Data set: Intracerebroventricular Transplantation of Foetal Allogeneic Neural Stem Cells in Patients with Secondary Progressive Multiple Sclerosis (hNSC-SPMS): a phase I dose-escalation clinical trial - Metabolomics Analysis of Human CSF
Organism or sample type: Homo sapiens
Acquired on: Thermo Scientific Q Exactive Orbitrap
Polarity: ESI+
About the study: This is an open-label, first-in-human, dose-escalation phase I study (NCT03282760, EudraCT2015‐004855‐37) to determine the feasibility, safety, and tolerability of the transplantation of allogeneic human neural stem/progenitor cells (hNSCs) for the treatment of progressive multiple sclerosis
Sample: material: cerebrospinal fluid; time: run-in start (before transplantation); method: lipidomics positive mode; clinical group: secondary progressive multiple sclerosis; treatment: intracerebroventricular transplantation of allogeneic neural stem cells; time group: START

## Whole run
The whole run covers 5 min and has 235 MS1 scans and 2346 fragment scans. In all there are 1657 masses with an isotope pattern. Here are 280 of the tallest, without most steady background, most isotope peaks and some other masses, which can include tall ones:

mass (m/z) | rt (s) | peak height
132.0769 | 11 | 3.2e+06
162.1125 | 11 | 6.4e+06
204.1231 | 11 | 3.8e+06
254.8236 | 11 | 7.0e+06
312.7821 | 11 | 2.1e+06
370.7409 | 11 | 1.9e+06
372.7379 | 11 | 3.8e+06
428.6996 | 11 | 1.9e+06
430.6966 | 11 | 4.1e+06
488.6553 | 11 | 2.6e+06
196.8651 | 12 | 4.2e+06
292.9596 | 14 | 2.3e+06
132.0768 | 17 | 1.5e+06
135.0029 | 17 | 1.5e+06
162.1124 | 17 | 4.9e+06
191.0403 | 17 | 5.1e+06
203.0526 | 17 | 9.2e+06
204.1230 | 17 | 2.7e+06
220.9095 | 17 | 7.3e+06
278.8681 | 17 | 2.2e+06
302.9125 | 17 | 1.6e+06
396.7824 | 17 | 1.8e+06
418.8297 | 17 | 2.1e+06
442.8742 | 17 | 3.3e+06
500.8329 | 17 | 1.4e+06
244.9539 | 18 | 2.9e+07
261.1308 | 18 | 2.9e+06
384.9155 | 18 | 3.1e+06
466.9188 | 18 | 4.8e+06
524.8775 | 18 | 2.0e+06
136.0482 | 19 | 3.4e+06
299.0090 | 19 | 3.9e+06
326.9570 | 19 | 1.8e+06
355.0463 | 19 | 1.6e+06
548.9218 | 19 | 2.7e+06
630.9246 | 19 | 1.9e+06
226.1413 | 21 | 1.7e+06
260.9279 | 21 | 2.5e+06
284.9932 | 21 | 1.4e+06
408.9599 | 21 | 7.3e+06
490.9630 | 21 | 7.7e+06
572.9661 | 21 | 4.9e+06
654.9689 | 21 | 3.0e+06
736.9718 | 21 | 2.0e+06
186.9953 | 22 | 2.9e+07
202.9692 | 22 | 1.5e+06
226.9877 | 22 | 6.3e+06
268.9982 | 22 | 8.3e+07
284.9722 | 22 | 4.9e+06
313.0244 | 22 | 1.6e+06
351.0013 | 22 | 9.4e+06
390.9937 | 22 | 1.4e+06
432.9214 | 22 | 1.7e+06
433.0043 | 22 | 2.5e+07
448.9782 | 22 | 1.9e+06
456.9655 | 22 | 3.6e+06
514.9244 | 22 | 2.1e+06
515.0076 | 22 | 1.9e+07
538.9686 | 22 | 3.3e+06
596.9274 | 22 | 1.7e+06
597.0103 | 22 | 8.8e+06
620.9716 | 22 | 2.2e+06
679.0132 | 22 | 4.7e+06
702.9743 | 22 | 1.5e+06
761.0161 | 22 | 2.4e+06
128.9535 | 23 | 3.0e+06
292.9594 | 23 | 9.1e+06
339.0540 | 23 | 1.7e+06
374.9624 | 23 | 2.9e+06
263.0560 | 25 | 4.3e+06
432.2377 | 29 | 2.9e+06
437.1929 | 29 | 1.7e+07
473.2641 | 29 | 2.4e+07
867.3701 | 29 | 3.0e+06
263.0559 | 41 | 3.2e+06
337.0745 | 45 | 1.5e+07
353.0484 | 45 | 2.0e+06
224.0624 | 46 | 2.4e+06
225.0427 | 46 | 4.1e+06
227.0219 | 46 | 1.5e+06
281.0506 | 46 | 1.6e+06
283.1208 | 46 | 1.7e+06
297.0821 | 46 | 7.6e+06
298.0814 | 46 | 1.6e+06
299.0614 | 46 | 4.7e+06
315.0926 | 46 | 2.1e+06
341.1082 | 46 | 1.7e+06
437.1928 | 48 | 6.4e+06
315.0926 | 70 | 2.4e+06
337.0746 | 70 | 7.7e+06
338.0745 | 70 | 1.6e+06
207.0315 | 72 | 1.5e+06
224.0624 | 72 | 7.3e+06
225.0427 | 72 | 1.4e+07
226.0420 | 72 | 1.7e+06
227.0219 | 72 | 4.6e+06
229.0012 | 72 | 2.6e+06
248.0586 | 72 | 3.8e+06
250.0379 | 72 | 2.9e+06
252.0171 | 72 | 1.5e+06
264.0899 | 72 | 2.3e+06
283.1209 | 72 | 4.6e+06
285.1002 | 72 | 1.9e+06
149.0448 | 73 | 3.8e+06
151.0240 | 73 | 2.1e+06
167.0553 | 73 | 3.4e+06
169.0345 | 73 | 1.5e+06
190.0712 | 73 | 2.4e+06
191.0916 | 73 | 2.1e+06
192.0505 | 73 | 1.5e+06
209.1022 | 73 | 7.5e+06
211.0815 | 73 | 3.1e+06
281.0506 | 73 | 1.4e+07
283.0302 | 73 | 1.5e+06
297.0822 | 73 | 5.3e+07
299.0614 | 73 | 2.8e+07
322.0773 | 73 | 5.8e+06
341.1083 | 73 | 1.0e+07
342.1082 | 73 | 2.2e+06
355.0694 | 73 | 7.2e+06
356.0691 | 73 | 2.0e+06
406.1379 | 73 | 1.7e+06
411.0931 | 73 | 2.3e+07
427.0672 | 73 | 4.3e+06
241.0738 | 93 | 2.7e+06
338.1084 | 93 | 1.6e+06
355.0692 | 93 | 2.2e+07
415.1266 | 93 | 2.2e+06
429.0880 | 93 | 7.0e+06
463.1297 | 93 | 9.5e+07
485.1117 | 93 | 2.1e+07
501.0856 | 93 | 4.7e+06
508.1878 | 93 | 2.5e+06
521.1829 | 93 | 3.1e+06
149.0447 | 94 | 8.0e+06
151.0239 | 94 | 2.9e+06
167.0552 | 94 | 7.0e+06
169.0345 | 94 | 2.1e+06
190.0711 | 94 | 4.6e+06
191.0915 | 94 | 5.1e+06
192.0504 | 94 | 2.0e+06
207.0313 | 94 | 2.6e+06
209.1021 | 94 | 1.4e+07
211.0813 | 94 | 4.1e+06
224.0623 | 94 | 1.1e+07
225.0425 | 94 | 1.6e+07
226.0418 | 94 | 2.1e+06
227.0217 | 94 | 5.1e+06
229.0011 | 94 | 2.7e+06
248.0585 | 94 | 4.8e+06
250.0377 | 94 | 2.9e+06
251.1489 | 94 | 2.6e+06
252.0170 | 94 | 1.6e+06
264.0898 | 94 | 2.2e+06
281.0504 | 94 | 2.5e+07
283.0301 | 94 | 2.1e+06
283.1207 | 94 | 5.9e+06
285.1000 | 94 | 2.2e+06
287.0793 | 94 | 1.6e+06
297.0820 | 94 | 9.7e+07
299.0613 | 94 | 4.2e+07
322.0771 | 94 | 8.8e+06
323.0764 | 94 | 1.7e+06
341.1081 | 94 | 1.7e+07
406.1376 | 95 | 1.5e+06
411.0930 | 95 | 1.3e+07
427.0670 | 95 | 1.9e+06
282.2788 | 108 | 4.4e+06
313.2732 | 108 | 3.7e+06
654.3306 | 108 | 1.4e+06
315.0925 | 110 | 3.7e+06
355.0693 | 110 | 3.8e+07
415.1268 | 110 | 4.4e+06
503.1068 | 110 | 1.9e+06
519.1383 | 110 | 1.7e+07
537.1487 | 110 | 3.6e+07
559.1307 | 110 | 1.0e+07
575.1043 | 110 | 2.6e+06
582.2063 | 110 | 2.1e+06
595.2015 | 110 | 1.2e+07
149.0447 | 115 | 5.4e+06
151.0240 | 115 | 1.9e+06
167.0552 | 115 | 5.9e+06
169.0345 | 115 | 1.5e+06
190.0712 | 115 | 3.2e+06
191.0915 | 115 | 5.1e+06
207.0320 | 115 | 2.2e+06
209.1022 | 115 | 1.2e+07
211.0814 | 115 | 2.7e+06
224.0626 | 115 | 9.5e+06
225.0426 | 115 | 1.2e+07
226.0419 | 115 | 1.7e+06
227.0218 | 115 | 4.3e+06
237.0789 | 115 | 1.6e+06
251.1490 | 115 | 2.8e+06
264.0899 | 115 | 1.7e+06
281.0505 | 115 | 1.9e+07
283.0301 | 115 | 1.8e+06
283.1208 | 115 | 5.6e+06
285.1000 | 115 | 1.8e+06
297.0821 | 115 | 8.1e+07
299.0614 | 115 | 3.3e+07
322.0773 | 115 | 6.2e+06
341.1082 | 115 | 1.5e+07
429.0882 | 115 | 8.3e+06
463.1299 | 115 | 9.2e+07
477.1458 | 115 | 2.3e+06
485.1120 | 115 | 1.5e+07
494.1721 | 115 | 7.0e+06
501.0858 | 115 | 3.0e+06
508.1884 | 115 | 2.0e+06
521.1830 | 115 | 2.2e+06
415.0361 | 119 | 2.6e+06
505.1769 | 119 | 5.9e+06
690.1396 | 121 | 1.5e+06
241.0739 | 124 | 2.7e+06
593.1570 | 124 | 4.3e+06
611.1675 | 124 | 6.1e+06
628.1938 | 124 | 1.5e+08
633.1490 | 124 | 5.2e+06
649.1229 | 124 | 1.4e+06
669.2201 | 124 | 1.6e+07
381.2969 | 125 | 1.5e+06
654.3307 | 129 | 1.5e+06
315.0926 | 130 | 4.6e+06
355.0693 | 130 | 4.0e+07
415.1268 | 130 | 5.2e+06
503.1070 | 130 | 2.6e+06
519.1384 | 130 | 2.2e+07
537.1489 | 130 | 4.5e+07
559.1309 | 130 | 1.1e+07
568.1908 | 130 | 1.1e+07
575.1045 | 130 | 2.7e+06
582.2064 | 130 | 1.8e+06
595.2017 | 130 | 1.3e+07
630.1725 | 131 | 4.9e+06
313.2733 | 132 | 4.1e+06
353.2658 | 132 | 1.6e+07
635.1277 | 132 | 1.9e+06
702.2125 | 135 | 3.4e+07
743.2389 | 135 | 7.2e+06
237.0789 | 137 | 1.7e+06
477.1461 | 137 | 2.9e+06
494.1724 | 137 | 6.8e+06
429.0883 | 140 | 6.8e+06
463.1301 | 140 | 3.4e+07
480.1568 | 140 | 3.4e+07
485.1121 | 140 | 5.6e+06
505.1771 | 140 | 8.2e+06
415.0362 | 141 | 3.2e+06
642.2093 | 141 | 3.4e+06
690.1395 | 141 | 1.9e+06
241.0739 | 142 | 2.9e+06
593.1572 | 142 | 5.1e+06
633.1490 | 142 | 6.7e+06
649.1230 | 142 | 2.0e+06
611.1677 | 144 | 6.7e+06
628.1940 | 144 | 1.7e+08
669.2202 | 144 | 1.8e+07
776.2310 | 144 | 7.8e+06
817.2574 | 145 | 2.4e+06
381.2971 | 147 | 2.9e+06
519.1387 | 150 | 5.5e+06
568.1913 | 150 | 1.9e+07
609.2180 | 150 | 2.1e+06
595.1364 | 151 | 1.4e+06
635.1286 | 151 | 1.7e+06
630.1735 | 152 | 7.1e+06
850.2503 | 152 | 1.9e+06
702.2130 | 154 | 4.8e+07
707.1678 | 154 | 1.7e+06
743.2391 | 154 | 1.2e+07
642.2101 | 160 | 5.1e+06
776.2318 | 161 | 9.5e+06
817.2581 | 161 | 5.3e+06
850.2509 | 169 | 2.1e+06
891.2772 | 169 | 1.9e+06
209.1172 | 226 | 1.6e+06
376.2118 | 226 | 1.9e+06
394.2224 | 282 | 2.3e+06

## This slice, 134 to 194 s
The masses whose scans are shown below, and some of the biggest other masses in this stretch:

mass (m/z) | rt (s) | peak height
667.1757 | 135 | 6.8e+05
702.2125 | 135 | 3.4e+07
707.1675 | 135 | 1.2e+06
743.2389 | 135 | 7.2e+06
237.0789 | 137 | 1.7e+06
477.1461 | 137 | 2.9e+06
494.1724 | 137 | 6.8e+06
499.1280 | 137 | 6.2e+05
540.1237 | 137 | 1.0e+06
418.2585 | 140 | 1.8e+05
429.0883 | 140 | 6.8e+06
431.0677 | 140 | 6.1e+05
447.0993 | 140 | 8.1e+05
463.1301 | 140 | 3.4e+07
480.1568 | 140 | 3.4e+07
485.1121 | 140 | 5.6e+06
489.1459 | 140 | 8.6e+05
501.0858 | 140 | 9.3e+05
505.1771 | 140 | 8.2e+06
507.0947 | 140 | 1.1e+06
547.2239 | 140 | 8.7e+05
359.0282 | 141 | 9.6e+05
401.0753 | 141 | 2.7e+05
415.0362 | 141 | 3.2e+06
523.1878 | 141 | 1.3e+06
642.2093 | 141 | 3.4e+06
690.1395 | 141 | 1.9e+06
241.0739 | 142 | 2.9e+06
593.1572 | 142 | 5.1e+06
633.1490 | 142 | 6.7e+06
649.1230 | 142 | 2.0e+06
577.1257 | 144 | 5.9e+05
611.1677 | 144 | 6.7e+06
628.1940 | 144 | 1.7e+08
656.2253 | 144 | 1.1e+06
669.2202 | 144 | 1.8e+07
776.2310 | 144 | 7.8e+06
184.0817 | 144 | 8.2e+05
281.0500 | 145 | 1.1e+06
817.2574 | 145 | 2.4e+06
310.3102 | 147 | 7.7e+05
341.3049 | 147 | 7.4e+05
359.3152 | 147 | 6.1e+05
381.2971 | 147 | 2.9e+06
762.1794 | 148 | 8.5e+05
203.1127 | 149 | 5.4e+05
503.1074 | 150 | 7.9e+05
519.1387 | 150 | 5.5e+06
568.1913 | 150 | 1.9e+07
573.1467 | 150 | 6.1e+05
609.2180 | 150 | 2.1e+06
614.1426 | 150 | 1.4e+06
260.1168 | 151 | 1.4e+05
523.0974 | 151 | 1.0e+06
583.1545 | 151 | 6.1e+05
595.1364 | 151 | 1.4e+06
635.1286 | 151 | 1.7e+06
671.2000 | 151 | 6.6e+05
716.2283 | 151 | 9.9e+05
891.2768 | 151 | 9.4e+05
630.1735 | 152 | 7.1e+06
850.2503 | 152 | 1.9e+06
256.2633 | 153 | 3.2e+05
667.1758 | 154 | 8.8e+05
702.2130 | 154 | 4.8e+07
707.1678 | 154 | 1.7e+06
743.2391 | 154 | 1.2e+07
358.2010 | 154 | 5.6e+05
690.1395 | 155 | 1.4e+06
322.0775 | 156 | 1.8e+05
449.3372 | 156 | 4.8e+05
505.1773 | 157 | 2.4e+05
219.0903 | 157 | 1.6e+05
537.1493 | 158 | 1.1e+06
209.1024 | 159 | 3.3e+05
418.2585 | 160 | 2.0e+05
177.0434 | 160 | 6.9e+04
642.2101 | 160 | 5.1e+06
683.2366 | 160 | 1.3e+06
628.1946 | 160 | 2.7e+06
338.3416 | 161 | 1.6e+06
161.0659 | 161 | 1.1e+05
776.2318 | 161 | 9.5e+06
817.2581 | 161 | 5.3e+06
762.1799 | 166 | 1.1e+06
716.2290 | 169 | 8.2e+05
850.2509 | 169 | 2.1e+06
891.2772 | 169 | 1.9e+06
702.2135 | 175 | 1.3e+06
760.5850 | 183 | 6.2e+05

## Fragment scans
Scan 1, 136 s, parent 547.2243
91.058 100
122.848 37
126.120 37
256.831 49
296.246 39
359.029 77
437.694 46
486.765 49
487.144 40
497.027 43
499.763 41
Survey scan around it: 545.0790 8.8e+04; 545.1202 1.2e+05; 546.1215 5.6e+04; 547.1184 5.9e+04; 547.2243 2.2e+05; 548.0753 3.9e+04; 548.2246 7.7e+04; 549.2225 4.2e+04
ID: Likely siloxane background ion. This scan alone may not settle the call.

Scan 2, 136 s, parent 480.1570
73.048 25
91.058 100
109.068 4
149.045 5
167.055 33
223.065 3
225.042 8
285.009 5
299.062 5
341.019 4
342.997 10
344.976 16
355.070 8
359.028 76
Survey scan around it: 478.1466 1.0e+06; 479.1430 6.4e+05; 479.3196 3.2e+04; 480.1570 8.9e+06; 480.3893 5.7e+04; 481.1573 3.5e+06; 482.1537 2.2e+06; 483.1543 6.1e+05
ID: Likely siloxane background ion.

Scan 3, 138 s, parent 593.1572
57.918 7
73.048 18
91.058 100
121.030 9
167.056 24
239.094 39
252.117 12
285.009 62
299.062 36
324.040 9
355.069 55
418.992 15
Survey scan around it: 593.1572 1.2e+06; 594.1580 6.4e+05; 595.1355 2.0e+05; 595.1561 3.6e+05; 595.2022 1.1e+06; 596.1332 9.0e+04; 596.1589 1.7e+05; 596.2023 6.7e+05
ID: Likely siloxane background ion.

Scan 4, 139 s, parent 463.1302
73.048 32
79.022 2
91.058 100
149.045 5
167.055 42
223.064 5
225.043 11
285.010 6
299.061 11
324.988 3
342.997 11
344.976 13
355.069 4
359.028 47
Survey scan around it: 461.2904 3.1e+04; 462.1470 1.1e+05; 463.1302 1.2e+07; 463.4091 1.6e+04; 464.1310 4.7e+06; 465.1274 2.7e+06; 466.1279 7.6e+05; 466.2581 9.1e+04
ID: Likely siloxane background ion.

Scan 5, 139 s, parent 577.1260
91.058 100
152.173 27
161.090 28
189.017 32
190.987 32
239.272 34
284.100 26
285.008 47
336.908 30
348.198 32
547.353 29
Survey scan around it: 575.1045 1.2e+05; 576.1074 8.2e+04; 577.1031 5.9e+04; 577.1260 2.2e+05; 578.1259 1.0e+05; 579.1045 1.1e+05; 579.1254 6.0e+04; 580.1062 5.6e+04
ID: Likely siloxane background ion. This scan alone may not settle the call.

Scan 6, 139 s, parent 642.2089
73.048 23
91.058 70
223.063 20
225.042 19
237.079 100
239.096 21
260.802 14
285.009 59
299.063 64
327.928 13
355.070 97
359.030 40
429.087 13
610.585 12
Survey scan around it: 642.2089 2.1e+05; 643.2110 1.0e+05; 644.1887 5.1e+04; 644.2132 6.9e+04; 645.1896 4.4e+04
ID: Likely siloxane background ion.

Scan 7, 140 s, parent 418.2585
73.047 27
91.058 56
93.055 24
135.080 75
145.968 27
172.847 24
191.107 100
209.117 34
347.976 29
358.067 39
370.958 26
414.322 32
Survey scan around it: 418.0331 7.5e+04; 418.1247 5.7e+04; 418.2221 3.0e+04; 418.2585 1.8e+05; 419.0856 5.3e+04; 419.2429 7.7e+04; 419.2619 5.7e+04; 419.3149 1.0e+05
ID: C24H36NO5+; most likely C24H32O5 as [M+NH4]+. No structure assigned. Some main peaks are unassigned, so the spectrum may be mixed.

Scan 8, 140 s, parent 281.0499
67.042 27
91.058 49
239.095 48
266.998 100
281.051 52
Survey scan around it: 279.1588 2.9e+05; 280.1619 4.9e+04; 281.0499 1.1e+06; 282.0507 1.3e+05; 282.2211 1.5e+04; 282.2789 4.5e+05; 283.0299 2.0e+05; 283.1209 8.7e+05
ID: Likely siloxane background ion. This scan alone may not settle the call.

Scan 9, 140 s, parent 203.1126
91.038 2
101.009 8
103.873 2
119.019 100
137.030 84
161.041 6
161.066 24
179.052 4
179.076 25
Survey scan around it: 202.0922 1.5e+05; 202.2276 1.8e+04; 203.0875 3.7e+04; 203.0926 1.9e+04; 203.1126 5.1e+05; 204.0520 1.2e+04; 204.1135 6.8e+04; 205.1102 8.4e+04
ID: Probably not a sample metabolite as such: magnesium adduct ion, MgC8H19O4+.

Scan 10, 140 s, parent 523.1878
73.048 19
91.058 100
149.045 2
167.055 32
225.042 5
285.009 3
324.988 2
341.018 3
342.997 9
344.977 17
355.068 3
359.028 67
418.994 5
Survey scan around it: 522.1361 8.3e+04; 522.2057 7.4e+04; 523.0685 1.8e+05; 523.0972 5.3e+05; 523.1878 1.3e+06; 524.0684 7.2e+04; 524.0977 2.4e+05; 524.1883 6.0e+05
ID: Likely siloxane background ion.

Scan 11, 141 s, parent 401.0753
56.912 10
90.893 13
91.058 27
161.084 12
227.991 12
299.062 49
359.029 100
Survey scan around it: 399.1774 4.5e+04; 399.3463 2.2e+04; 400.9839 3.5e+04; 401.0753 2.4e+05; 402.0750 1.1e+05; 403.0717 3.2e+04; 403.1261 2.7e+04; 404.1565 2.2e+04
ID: Likely siloxane background ion.

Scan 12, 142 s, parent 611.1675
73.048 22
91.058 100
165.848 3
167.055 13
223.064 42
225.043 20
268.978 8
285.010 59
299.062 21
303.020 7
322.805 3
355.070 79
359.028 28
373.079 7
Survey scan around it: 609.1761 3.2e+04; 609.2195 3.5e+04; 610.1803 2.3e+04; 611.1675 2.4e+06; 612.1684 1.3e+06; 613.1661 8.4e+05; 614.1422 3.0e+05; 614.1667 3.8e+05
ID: Likely siloxane background ion.

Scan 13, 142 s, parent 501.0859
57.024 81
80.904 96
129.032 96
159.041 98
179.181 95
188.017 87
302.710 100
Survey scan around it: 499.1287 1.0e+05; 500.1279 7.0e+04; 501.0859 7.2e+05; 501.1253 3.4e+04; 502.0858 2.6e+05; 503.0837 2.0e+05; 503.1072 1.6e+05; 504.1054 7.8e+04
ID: Best ion formula, uncertain: C23H21F3KN2O3S+. Another ion of the same compound would help confirm this. Some main peaks are unassigned, so the spectrum may be mixed.

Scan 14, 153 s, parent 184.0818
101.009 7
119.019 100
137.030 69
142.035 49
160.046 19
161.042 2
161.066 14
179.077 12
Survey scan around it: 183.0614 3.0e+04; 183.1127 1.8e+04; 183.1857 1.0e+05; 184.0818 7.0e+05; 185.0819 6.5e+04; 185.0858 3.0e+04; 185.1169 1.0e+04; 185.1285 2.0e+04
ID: Probably not a sample metabolite as such: magnesium adduct ion, MgC7H14NO3+.

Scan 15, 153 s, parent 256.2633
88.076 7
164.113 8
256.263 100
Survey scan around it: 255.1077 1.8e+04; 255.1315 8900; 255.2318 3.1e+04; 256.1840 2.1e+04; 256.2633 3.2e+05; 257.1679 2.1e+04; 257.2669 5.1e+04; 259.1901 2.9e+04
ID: Composition C16H34NO+; not identified further. This scan alone may not settle the call.

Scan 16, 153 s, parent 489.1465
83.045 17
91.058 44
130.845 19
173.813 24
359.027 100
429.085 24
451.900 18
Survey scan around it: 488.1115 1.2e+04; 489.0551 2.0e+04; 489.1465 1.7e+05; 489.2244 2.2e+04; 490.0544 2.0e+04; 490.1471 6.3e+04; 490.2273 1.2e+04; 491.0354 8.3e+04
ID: Likely siloxane background ion. This scan alone may not settle the call.

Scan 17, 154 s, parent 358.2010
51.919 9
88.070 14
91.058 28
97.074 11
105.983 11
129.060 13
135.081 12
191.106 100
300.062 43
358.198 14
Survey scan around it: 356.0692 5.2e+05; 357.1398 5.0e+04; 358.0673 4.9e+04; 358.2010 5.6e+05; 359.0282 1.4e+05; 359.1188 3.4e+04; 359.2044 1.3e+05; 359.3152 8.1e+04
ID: Composition C21H28NO4+; not identified further. This scan alone may not settle the call.

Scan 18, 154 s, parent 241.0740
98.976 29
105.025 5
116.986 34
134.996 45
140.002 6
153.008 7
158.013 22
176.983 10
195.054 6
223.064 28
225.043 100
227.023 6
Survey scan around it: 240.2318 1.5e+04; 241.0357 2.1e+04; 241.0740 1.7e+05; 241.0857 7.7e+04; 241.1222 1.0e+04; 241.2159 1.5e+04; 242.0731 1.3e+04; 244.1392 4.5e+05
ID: Likely siloxane background ion.

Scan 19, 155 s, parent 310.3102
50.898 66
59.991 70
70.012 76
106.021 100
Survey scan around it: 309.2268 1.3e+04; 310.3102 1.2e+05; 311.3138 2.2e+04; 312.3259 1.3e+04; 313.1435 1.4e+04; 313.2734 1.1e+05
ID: Best ion formula, uncertain: C20H40NO+. Some main peaks are unassigned, so the spectrum may be mixed.

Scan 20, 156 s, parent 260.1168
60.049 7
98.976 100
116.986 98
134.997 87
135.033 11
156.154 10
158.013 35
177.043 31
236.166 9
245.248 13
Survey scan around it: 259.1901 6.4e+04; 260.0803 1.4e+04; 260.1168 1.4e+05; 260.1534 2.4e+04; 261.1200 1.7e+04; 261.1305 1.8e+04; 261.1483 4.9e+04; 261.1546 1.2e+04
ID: Probably not a sample metabolite as such: calcium adduct ion, CaC10H22NO4+.

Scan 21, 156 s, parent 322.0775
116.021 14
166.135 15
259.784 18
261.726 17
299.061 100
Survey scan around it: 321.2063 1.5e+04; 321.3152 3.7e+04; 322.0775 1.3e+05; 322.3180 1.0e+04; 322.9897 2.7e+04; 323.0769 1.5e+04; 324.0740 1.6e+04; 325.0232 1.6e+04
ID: Likely siloxane background ion. This scan alone may not settle the call.

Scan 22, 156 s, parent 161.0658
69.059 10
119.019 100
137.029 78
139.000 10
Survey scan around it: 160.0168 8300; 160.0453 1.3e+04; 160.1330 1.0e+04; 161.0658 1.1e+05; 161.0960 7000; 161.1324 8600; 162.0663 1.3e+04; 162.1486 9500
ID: Probably not a sample metabolite as such: magnesium adduct ion, MgC5H13O4+. This scan alone may not settle the call.

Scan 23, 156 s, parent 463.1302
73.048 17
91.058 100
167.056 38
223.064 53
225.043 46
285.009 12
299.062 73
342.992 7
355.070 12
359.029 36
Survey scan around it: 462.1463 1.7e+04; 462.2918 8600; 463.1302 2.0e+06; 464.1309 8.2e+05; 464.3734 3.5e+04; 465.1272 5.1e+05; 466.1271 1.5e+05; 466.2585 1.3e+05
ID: This mass peaks at the same time as that of scan 13, and together they fit one molecule, C23H21F3N2O3S, as [M+K]+ there and [M+H]+ here. Going by this scan only: Likely siloxane background ion.

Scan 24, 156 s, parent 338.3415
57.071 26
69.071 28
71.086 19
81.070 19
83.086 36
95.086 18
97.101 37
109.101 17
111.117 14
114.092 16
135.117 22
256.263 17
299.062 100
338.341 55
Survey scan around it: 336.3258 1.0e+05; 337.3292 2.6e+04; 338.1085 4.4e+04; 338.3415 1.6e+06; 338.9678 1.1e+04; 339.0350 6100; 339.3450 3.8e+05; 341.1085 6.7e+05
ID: Composition C22H44NO+; not identified further. Class: Fatty Acyls.
Assigned peaks:
338.341 = precursor
256.263 = C16H34NO+ (C6H10 lost)
135.117 = C10H15+
114.092 = C6H12NO+
111.117 = C8H15+
109.101 = C8H13+
97.101 = C7H13+
95.086 = C7H11+
83.086 = C6H11+
81.070 = C6H9+
71.086 = C5H11+
69.071 = C5H9+
57.071 = C4H9+

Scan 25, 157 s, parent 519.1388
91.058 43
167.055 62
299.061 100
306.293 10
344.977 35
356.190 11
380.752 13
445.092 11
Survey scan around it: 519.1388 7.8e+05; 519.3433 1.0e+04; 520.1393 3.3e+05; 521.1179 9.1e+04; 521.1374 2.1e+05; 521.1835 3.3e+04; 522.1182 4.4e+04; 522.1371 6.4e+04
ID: Likely siloxane background ion.

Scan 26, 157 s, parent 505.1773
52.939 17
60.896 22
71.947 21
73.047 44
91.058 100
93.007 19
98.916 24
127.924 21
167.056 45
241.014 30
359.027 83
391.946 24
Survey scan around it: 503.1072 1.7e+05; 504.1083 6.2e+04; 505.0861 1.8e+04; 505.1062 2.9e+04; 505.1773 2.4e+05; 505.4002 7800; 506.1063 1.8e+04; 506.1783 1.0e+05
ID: Likely siloxane background ion. This scan alone may not settle the call.

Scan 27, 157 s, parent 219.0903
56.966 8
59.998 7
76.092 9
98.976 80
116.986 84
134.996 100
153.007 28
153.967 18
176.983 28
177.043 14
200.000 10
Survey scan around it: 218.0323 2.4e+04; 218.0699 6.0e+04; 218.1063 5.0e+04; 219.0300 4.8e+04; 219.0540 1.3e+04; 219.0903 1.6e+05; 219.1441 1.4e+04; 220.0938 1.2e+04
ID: Probably not a sample metabolite as such: calcium adduct ion, CaC8H19O4+.

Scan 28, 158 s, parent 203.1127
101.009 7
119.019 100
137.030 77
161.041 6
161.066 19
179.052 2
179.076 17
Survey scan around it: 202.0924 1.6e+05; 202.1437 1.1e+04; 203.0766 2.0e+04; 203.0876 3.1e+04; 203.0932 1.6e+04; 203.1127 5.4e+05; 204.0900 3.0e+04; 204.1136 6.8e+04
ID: Probably not a sample metabolite as such: magnesium adduct ion, MgC8H19O4+.

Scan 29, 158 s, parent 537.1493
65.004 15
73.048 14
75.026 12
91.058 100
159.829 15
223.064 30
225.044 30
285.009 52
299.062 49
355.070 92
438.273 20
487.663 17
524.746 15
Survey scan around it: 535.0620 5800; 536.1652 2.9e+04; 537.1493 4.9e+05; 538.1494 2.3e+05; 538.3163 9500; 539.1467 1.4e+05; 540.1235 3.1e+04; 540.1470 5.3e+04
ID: Likely siloxane background ion.

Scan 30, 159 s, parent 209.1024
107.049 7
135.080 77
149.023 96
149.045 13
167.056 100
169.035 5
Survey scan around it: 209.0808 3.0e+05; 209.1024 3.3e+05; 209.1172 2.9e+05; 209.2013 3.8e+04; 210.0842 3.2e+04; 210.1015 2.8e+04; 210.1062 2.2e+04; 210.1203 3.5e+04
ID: Best ion formula, uncertain: C8H17O6+. Some main peaks are unassigned, so the spectrum may be mixed. The spectrum may be mixed.

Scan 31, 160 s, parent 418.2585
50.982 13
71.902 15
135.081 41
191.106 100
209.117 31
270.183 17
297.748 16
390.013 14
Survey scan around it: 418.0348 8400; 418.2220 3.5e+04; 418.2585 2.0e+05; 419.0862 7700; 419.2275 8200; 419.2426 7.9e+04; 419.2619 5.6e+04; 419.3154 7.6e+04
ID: Best ion formula, uncertain: C24H36NO5+. Class: Benzene and substituted derivatives.
Ranked candidates for C24H32O5 [M+NH4]+:
14% CC(C)OCC(O)COc1ccc(C(C)(C)c2ccc(OCC3CO3)cc2)cc1 (in silico)
86% not listed
Assigned peaks:
209.117 = C12H17O3+
191.106 = C12H15O2+
135.081 = C9H11O+

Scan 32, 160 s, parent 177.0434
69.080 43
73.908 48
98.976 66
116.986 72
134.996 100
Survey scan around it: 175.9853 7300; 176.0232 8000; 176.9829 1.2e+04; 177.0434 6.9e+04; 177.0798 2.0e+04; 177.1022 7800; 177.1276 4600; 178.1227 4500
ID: Probably not a sample metabolite as such: calcium adduct ion, CaC5H13O4+. This scan alone may not settle the call.

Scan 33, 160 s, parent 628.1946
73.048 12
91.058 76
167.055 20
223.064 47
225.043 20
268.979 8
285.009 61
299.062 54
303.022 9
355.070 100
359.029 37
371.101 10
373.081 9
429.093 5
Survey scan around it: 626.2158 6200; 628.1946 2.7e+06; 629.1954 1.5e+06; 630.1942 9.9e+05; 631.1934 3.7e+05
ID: Likely siloxane background ion.

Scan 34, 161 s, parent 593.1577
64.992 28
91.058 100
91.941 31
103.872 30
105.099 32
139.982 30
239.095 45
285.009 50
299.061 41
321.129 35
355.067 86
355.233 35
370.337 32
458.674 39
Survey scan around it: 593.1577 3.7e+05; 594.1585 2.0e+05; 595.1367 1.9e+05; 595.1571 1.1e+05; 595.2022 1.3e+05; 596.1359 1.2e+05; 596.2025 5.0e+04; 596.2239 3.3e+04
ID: Likely siloxane background ion. This scan alone may not settle the call.

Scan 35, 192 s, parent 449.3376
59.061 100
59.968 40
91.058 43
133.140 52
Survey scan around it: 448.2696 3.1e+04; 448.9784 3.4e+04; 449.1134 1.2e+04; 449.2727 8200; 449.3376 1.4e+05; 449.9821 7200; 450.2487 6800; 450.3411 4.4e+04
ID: Best ion formula, uncertain: C26H45N2O4+. This scan alone may not settle the call. Some main peaks are unassigned, so the spectrum may be mixed.

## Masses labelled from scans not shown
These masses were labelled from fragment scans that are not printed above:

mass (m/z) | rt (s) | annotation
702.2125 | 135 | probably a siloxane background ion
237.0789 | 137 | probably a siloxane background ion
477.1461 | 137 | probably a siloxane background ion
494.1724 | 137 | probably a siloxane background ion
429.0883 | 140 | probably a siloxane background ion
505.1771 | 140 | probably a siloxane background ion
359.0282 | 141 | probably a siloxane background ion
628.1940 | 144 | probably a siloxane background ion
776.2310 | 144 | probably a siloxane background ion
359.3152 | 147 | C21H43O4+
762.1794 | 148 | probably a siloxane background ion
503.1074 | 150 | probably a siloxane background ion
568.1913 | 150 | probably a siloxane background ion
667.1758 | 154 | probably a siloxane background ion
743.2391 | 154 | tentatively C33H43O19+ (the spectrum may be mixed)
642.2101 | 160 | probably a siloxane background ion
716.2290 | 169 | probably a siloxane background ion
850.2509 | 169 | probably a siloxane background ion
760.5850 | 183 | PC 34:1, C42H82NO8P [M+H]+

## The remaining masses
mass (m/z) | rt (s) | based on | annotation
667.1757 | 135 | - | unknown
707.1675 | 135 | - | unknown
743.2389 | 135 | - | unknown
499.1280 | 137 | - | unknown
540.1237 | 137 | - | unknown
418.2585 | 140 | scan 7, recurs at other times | probably C24H32O5 [M+NH4]+ (the spectrum may be mixed) (perhaps background, or a peak's tail)
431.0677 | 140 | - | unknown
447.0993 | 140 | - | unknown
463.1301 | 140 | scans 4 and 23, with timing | probably [M+H]+ of the molecule that gives 501.0858 (tentatively C23H21F3N2O3S)
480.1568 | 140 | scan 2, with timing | probably [M+NH4]+ of the molecule that gives 501.0858 (tentatively C23H21F3N2O3S)
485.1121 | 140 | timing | probably [M+Na]+ of the molecule that gives 501.0858 (tentatively C23H21F3N2O3S)
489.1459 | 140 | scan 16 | probably a siloxane background ion
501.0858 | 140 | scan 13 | tentatively C23H21F3KN2O3S+ (the spectrum may be mixed), which with 463.1301, 485.1121, 480.1568 and 507.0947 fits [M+K]+ of C23H21F3N2O3S
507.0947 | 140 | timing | probably [M+2Na-H]+ of the molecule that gives 501.0858 (tentatively C23H21F3N2O3S)
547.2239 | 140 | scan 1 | probably a siloxane background ion
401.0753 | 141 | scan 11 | probably a siloxane background ion
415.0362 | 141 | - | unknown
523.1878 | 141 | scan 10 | probably a siloxane background ion
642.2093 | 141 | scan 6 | probably a siloxane background ion
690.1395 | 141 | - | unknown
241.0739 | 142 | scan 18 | probably a siloxane background ion
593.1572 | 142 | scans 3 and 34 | probably a siloxane background ion
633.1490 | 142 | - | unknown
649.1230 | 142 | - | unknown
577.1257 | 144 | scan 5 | probably a siloxane background ion
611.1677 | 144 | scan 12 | probably a siloxane background ion
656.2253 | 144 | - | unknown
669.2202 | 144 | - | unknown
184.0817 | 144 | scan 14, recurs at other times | probably a magnesium adduct ion (perhaps background, or a peak's tail)
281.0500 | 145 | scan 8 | probably a siloxane background ion
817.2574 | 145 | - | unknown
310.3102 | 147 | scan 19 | tentatively C20H40NO+ (the spectrum may be mixed)
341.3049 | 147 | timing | probably [M+H-H2O]+ of the molecule that gives 359.3152 (C21H42O4)
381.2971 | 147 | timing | probably [M+Na]+ of the molecule that gives 359.3152 (C21H42O4)
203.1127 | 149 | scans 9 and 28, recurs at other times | probably a magnesium adduct ion (perhaps background, or a peak's tail)
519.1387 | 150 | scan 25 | probably a siloxane background ion
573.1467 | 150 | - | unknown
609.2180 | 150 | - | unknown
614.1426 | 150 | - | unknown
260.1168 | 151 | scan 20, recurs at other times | probably a calcium adduct ion (perhaps background, or a peak's tail)
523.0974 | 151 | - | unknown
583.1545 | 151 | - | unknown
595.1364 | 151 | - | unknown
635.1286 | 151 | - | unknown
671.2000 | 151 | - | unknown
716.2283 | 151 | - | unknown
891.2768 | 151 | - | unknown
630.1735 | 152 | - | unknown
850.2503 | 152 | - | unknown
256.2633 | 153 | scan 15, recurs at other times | probably C16H34NO+ (perhaps background, or a peak's tail)
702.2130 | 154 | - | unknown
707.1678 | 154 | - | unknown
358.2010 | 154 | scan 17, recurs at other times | probably C21H28NO4+ (perhaps background, or a peak's tail)
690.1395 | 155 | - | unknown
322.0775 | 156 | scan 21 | probably a siloxane background ion
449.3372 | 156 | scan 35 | tentatively C26H45N2O4+ (the spectrum may be mixed)
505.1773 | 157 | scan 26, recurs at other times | probably a siloxane background ion (perhaps background, or a peak's tail)
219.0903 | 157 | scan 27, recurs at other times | probably a calcium adduct ion (perhaps background, or a peak's tail)
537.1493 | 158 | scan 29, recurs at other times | probably a siloxane background ion (perhaps background, or a peak's tail)
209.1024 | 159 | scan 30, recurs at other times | tentatively C8H17O6+ (the spectrum may be mixed) (perhaps background, or a peak's tail)
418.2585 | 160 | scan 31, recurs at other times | tentatively C24H36NO5+ (perhaps background, or a peak's tail)
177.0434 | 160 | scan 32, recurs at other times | probably a calcium adduct ion (perhaps background, or a peak's tail)
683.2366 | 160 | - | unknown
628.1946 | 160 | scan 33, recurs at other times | probably a siloxane background ion (perhaps background, or a peak's tail)
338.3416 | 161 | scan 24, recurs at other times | C22H44NO+ (perhaps background, or a peak's tail)
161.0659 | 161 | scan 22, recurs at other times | probably a magnesium adduct ion (perhaps background, or a peak's tail)
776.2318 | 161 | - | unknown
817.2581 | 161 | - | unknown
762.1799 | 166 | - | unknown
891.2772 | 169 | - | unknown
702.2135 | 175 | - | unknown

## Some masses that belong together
- At 140 s, 5 masses probably come from one molecule, C23H21F3N2O3S: 501.0858 [M+K]+, 463.1301 [M+H]+, 485.1121 [M+Na]+, 480.1568 [M+NH4]+ and 507.0947 [M+2Na-H]+.
- At 147 s, 3 masses probably come from one molecule, C21H42O4: 359.3152 [M+H]+, 381.2971 [M+Na]+ and 341.3049 [M+H-H2O]+.